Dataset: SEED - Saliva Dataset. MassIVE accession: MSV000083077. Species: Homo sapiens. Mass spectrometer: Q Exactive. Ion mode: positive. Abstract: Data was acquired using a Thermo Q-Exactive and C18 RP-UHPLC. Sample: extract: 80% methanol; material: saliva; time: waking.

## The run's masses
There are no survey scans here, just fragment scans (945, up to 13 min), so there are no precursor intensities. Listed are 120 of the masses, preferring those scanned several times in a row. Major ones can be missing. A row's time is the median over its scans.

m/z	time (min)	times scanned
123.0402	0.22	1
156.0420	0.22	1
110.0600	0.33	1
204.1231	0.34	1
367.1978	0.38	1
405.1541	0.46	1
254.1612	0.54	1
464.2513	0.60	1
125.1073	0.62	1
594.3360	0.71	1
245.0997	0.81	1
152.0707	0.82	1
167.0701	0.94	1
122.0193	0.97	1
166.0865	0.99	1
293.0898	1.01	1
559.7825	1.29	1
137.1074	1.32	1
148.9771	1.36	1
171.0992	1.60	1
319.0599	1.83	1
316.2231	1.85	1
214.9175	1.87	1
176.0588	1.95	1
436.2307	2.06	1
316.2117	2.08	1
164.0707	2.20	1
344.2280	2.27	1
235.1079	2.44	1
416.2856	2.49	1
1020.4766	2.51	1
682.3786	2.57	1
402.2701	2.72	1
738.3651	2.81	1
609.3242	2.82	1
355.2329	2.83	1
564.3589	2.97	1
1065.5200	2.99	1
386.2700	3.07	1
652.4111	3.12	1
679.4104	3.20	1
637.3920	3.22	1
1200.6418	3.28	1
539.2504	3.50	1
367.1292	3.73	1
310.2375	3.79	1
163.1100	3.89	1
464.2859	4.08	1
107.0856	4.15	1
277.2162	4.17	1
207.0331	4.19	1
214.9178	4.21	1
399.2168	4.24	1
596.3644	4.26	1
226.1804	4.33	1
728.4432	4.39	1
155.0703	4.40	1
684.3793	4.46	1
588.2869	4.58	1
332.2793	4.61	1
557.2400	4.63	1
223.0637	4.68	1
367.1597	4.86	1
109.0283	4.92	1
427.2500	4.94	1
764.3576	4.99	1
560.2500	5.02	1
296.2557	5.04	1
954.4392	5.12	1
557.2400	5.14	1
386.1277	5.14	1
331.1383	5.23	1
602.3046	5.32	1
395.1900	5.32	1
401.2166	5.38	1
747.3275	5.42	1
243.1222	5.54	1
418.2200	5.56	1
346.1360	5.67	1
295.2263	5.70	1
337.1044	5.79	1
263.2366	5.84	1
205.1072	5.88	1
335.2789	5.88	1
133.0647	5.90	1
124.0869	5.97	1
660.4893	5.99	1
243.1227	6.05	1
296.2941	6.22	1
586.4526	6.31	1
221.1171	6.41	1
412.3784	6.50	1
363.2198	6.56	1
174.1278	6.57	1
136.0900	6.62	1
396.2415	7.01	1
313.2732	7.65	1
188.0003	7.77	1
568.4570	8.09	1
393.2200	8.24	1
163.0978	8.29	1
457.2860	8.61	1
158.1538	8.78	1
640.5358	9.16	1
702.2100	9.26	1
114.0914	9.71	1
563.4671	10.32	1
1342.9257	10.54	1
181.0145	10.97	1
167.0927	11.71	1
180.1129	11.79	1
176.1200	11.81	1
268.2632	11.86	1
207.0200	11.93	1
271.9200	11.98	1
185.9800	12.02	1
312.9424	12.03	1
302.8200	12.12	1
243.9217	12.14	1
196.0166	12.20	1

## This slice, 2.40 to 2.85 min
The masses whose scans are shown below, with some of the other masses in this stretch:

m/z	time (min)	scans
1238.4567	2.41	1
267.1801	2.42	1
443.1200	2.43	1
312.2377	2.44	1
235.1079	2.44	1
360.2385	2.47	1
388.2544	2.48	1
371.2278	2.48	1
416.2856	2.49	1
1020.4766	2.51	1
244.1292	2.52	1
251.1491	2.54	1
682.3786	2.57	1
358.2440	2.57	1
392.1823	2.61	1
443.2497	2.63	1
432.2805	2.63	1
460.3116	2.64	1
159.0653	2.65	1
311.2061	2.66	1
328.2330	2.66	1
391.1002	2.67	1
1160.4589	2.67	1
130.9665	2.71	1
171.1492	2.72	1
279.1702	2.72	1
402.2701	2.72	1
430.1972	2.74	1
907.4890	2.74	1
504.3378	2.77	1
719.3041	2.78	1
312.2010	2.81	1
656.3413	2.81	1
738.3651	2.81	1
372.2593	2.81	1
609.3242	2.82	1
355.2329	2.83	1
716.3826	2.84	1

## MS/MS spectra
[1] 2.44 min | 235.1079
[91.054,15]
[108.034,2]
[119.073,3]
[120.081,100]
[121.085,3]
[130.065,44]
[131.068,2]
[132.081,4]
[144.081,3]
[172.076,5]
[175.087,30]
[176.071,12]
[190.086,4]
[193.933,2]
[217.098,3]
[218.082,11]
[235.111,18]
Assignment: Ion formula C12H15N2O3+; adduct and structure open. Estimated probability 0.99. Likely class: Carboxylic acids and derivatives.
Assigned peaks:
218.082 C12H12NO3+ (loss of NH3)
190.086 C11H12NO2+ (loss of CH3NO)
176.071 C10H10NO2+ (loss of C2H5NO)
175.087 C10H11N2O+ (loss of C2H4O2)
172.076 C11H10NO+ (loss of CH5NO2)
132.081 C9H10N+
130.065 C9H8N+
120.081 C8H10N+
91.054 C7H7+

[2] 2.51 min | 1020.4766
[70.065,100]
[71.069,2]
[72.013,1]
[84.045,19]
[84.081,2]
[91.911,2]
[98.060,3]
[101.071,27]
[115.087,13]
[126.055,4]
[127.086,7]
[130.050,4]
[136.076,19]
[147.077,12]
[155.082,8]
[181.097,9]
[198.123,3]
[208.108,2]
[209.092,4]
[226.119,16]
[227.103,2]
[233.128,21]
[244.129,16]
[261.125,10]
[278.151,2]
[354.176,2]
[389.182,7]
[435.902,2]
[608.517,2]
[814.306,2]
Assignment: Ion formula probably C48H66N11O14+. Estimated probability 0.56.
Assigned peaks:
244.129 C10H18N3O4+
233.128 C13H17N2O2+
226.119 C10H16N3O3+
181.097 C9H13N2O2+
155.082 C7H11N2O2+
147.077 C5H11N2O3+
136.076 C8H10NO+
127.086 C6H11N2O+
115.087 C5H11N2O+
101.071 C4H9N2O+
84.045 C4H6NO+
70.065 C4H8N+

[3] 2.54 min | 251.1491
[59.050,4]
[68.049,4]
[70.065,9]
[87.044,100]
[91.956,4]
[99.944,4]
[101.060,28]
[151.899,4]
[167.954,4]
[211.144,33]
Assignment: Ion C11H23O6+, likely [M+H]+ of C11H22O6; structure open. Estimated probability 0.96.
Assigned peaks:
101.060 C5H9O2+
87.044 C4H7O2+
59.050 C3H7O+

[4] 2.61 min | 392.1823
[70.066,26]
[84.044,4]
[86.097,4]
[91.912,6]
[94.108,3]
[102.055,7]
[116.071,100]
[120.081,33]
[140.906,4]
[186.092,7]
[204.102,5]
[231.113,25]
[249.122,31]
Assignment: Likely Glu-Phe-Pro, NC(CCC(=O)O)C(=O)NC(Cc1ccccc1)C(=O)N1CCCC1C(=O)O or a close isomer (C19H25N3O6, [M+H]+). Estimated probability 0.75. Likely class: Carboxylic acids and derivatives.
Assigned peaks:
249.122 C13H17N2O3+
231.113 C13H15N2O2+
204.102 C12H14NO2+
186.092 C12H12NO+
120.081 C8H10N+
116.071 C5H10NO2+
102.055 C4H8NO2+
84.044 C4H6NO+
70.066 C4H8N+

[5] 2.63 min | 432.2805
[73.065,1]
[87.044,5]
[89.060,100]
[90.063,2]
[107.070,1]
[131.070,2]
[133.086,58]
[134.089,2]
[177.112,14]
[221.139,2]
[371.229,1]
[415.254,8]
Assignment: [M+NH4]+ of C18H38O10, probably Nonaethylene glycol, OCCOCCOCCOCCOCCOCCOCCOCCOCCO. Estimated probability 0.88. Likely class: Organooxygen compounds.
Chance of each structure for C18H38O10 [M+NH4]+:
88% Nonaethylene glycol, OCCOCCOCCOCCOCCOCCOCCOCCOCCO
12% something else
Assigned peaks:
415.254 C18H39O10+ (loss of NH3)
177.112 C8H17O4+
133.086 C6H13O3+
89.060 C4H9O2+
87.044 C4H7O2+

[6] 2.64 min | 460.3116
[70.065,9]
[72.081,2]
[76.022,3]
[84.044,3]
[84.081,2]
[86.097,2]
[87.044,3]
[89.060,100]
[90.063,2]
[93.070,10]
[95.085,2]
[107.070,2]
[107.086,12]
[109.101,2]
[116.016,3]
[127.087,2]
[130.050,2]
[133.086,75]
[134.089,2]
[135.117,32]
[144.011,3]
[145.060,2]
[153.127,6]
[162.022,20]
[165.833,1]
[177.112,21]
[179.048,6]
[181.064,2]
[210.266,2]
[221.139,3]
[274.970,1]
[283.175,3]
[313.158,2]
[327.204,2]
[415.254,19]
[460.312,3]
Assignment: Ion C20H46NO10+, likely [M+NH4]+ of C20H42O10; structure open. Estimated probability 0.77. Likely class: Organooxygen compounds.
Assigned peaks:
460.312 precursor
415.254 C18H39O10+ (loss of C2H7N)
177.112 C8H17O4+
153.127 C10H17O+
135.117 C10H15+
133.086 C6H13O3+
107.086 C8H11+
93.070 C7H9+
89.060 C4H9O2+

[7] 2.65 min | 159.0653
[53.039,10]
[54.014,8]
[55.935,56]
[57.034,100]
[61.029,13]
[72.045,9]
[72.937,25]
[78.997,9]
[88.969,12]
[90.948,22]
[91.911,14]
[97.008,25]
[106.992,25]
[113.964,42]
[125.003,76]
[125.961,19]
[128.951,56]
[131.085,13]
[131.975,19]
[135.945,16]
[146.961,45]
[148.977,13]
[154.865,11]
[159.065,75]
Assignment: Ion formula probably C7H11O4+. This scan alone may not settle the call.

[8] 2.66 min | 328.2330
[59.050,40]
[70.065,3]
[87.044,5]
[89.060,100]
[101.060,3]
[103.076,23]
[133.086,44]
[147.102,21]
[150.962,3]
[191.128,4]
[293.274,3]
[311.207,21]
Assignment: Tentatively COCCOCCOCCOCCOCCOCCOC (C14H30O7, [M+NH4]+). Estimated probability 0.60. Likely class: Organooxygen compounds.
Chance of each structure for C14H30O7 [M+NH4]+:
60% COCCOCCOCCOCCOCCOCCOC
40% something else
Assigned peaks:
311.207 C14H31O7+ (loss of NH3)
147.102 C7H15O3+
133.086 C6H13O3+
103.076 C5H11O2+
89.060 C4H9O2+
87.044 C4H7O2+
59.050 C3H7O+

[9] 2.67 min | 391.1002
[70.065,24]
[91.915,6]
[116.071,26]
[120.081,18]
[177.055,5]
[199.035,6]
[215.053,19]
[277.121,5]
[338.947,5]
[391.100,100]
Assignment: Low-mass fragments fit 120.081 C8H10N+, 116.071 C5H10NO2+, 70.065 C4H8N+. Commonly read as 120.081 (phenylalanine immonium), 70.065 (proline immonium), though other structures fit.

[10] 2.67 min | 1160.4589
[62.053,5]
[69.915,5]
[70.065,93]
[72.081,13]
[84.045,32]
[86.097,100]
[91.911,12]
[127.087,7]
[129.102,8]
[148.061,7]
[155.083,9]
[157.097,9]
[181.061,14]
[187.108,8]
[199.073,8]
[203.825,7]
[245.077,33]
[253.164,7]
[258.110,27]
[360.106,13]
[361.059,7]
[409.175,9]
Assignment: Low-mass fragments fit 157.097 C7H13N2O2+, 129.102 C6H13N2O+, 127.087 C6H11N2O+, 86.097 C5H12N+, 84.045 C4H6NO+, 72.081 C4H10N+, 70.065 C4H8N+. Commonly read as 86.097 (leucine or isoleucine immonium), 84.045 (glutamate or glutamine fragment), 70.065 (proline immonium), though other structures fit.

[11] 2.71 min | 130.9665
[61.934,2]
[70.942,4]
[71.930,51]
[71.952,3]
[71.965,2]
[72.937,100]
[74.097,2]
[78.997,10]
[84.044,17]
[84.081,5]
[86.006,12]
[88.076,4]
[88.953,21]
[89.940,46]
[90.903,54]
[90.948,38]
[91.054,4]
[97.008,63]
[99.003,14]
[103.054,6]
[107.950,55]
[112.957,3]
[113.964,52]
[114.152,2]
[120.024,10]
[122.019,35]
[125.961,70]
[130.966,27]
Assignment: Likely iron adduct ion: FeC2H5NO2+. Estimated probability 0.97.

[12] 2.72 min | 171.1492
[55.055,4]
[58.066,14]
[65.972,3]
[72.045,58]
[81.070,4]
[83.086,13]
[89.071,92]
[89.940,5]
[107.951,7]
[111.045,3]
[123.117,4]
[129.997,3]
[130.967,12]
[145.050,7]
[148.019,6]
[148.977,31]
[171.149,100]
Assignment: Ion C9H19N2O+, likely [M+H]+ of C9H18N2O; structure open. Estimated probability 0.87.
Chance of each structure for C9H18N2O [M+H]+:
49% 3-Cyclohexyl-1,1-dimethylurea, CN(C)C(=O)NC1CCCCC1
51% something else
Assigned peaks:
171.149 precursor
89.071 C3H9N2O+ (loss of C6H10)
83.086 C6H11+ (loss of C3H8N2O)
72.045 C3H6NO+ (loss of C6H13N)
58.066 C3H8N+
55.055 C4H7+

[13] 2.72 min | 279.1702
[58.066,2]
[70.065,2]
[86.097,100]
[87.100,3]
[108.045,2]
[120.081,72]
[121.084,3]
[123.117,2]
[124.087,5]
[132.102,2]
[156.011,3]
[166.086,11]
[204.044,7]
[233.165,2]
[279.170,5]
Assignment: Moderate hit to H-Leu-Phe-OH, CC(C)CC(N)C(=O)NC(Cc1ccccc1)C(=O)O; C15H22N2O3 as [M+H]+. The formula is firmer than the structure. Belongs to Organic acids and derivatives / Carboxylic acids and derivatives.
Assigned peaks:
279.170 precursor
166.086 C9H12NO2+
132.102 C6H14NO2+
123.117 C9H15+
120.081 C8H10N+
86.097 C5H12N+
70.065 C4H8N+

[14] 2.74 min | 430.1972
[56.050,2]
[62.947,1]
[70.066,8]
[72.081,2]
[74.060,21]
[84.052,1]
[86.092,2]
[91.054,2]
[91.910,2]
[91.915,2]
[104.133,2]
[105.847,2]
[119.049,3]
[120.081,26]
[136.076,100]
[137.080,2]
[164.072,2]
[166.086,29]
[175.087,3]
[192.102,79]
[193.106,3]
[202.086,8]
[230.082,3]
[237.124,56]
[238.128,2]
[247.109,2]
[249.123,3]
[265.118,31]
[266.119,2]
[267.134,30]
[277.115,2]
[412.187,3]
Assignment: Likely Tyr-Thr-Phe, CC(O)C(NC(=O)C(N)Cc1ccc(O)cc1)C(=O)NC(Cc1ccccc1)C(=O)O or a close isomer (C22H27N3O6, [M+H]+). Estimated probability 0.76. Likely class: Carboxylic acids and derivatives.
Assigned peaks:
267.134 C13H19N2O4+
265.118 C13H17N2O4+
237.124 C12H17N2O3+
202.086 C12H12NO2+
192.102 C11H14NO2+
166.086 C9H12NO2+
136.076 C8H10NO+
120.081 C8H10N+
74.060 C3H8NO+
70.066 C4H8N+

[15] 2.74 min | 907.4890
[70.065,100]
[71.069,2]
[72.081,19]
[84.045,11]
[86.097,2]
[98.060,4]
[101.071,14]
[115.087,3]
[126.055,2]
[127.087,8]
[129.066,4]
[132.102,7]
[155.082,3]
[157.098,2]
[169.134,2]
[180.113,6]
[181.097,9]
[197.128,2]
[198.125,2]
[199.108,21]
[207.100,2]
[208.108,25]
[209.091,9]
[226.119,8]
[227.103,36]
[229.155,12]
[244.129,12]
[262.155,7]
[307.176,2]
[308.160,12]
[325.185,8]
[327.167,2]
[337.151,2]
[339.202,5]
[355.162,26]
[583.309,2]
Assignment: Ion formula probably C41H67N10O13+. Estimated probability 0.82.
Assigned peaks:
308.160 C15H22N3O4+
262.155 C14H20N3O2+
244.129 C10H18N3O4+
229.155 C11H21N2O3+
227.103 C10H15N2O4+
226.119 C10H16N3O3+
208.108 C10H14N3O2+
199.108 C9H15N2O3+
181.097 C9H13N2O2+
180.113 C9H14N3O+
132.102 C6H14NO2+
127.087 C6H11N2O+
101.071 C4H9N2O+
98.060 C5H8NO+
84.045 C4H6NO+
72.081 C4H10N+
70.065 C4H8N+

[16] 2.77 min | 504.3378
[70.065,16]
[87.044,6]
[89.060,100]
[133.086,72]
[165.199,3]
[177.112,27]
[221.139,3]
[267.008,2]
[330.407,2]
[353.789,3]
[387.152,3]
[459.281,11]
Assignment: Tentatively CCOCCOCCOCCOCCOCCOCCOCCOCCOCCOCCO (C22H46O11, [M+NH4]+). Estimated probability 0.63. Likely class: Organooxygen compounds.
Chance of each structure for C22H46O11 [M+NH4]+:
63% CCOCCOCCOCCOCCOCCOCCOCCOCCOCCOCCO
3% OCCOCCOCCOCCOCCCCOCCOCCOCCOCCOCCO
34% something else
Assigned peaks:
459.281 C20H43O11+ (loss of C2H7N)
177.112 C8H17O4+
133.086 C6H13O3+
89.060 C4H9O2+
87.044 C4H7O2+

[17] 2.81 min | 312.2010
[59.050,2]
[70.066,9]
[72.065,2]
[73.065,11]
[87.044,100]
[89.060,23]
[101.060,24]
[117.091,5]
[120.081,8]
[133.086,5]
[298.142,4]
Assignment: Ion formula probably C13H30NO7+. Estimated probability 0.66.
Chance of each structure for C13H26O7 [M+NH4]+:
7% COCCOCCOCCOCCOCCC(=O)OC
7% COCCOCCOCCOCCOCCOC(C)=O
86% something else
Assigned peaks:
133.086 C6H13O3+
117.091 C6H13O2+
101.060 C5H9O2+
89.060 C4H9O2+
87.044 C4H7O2+
73.065 C4H9O+

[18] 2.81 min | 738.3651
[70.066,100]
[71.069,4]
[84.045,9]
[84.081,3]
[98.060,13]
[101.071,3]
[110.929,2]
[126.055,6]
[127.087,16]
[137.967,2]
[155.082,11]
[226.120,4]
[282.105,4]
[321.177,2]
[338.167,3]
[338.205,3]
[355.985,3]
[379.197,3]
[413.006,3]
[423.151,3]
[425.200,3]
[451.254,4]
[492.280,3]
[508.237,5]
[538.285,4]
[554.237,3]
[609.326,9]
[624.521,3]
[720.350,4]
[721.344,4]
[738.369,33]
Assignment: Ion C31H53N7NaO12+, likely [M+Na]+ of C31H53N7O12; structure open. Estimated probability 0.88. Likely class: Polypeptides. Another ion of the same compound would help confirm this.
Assigned peaks:
738.369 precursor
155.082 C7H11N2O2+
127.087 C6H11N2O+
126.055 C6H8NO2+
98.060 C5H8NO+
84.045 C4H6NO+
70.066 C4H8N+

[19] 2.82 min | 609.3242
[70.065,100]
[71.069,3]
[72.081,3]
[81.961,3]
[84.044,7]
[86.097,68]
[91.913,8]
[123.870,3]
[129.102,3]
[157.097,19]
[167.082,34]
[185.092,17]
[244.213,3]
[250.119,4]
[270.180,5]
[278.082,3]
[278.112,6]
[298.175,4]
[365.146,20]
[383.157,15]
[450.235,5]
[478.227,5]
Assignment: Ion formula C28H45N6O9+; adduct and structure open. Another ion of the same compound would help confirm this. Estimated probability 0.95.
Assigned peaks:
450.235 C21H32N5O6+
383.157 C16H23N4O7+
365.146 C16H21N4O6+
185.092 C8H13N2O3+
167.082 C8H11N2O2+
157.097 C7H13N2O2+
86.097 C5H12N+
84.044 C4H6NO+
70.065 C4H8N+

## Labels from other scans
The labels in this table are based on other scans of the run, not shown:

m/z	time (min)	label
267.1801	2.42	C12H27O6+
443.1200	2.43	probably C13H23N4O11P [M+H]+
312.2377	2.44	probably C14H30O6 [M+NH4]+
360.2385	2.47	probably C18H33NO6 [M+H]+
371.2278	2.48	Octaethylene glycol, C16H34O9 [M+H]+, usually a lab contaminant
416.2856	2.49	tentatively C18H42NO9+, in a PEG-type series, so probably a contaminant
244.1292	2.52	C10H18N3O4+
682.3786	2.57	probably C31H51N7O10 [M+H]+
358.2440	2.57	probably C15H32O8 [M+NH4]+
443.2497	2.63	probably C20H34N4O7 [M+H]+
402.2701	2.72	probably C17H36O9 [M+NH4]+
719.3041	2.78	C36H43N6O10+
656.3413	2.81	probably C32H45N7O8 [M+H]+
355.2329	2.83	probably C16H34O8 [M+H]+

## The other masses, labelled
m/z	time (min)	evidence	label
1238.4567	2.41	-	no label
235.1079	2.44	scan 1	C12H15N2O3+
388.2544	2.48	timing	probably [M+NH4]+ of the molecule that gives 371.2278 (Octaethylene glycol), usually a lab contaminant
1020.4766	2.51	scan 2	tentatively C48H66N11O14+
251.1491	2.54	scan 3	probably C11H22O6 [M+H]+
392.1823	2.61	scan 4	likely Glu-Phe-Pro or an isomer, C19H25N3O6 [M+H]+
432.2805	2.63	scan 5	likely Nonaethylene glycol, C18H38O10 [M+NH4]+, usually a lab contaminant
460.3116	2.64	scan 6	probably C20H42O10 [M+NH4]+, in a PEG-type series, so probably a contaminant
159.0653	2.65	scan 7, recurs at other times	tentatively C7H11O4+ (perhaps background, or a peak's tail)
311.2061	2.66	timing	probably [M+H]+ of the molecule that gives 328.2330 (tentatively COCCOCCOCCOCCOCCOCCOC), usually a lab contaminant
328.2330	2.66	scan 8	tentatively COCCOCCOCCOCCOCCOCCOC, C14H30O7 [M+NH4]+, usually a lab contaminant
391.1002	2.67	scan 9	no label
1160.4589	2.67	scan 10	no label
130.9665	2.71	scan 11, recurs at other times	probably an iron adduct ion (perhaps background, or a peak's tail)
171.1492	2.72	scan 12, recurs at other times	probably C9H18N2O [M+H]+ (perhaps background, or a peak's tail)
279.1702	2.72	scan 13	tentatively H-Leu-Phe-OH or an isomer, C15H22N2O3 [M+H]+
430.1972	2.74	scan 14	likely Tyr-Thr-Phe or an isomer, C22H27N3O6 [M+H]+
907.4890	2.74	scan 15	tentatively C41H67N10O13+
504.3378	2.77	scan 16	tentatively CCOCCOCCOCCOCCOCCOCCOCCOCCOCCOCCO, C22H46O11 [M+NH4]+, usually a lab contaminant
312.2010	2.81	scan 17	tentatively C13H30NO7+
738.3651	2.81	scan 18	probably C31H53N7O12 [M+Na]+
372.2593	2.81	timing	probably [M+NH4]+ of the molecule that gives 355.2329 (C16H34O8)
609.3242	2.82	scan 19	probably C28H45N6O9+
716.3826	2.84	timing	probably [M+H]+ of the molecule that gives 738.3651 (C31H53N7O12)

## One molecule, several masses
- At 2.48 min, 2 masses probably come from one molecule, Octaethylene glycol (C16H34O9), usually a lab contaminant: 371.2278 [M+H]+ and 388.2544 [M+NH4]+.
- At 2.66 min, 2 masses probably come from one molecule, tentatively COCCOCCOCCOCCOCCOCCOC (C14H30O7), usually a lab contaminant: 328.2330 [M+NH4]+ and 311.2061 [M+H]+.
- At 2.81 min, 2 masses probably come from one molecule, C31H53N7O12: 738.3651 [M+Na]+ and 716.3826 [M+H]+.
- At 2.83 min, 2 masses probably come from one molecule, C16H34O8: 355.2329 [M+H]+ and 372.2593 [M+NH4]+.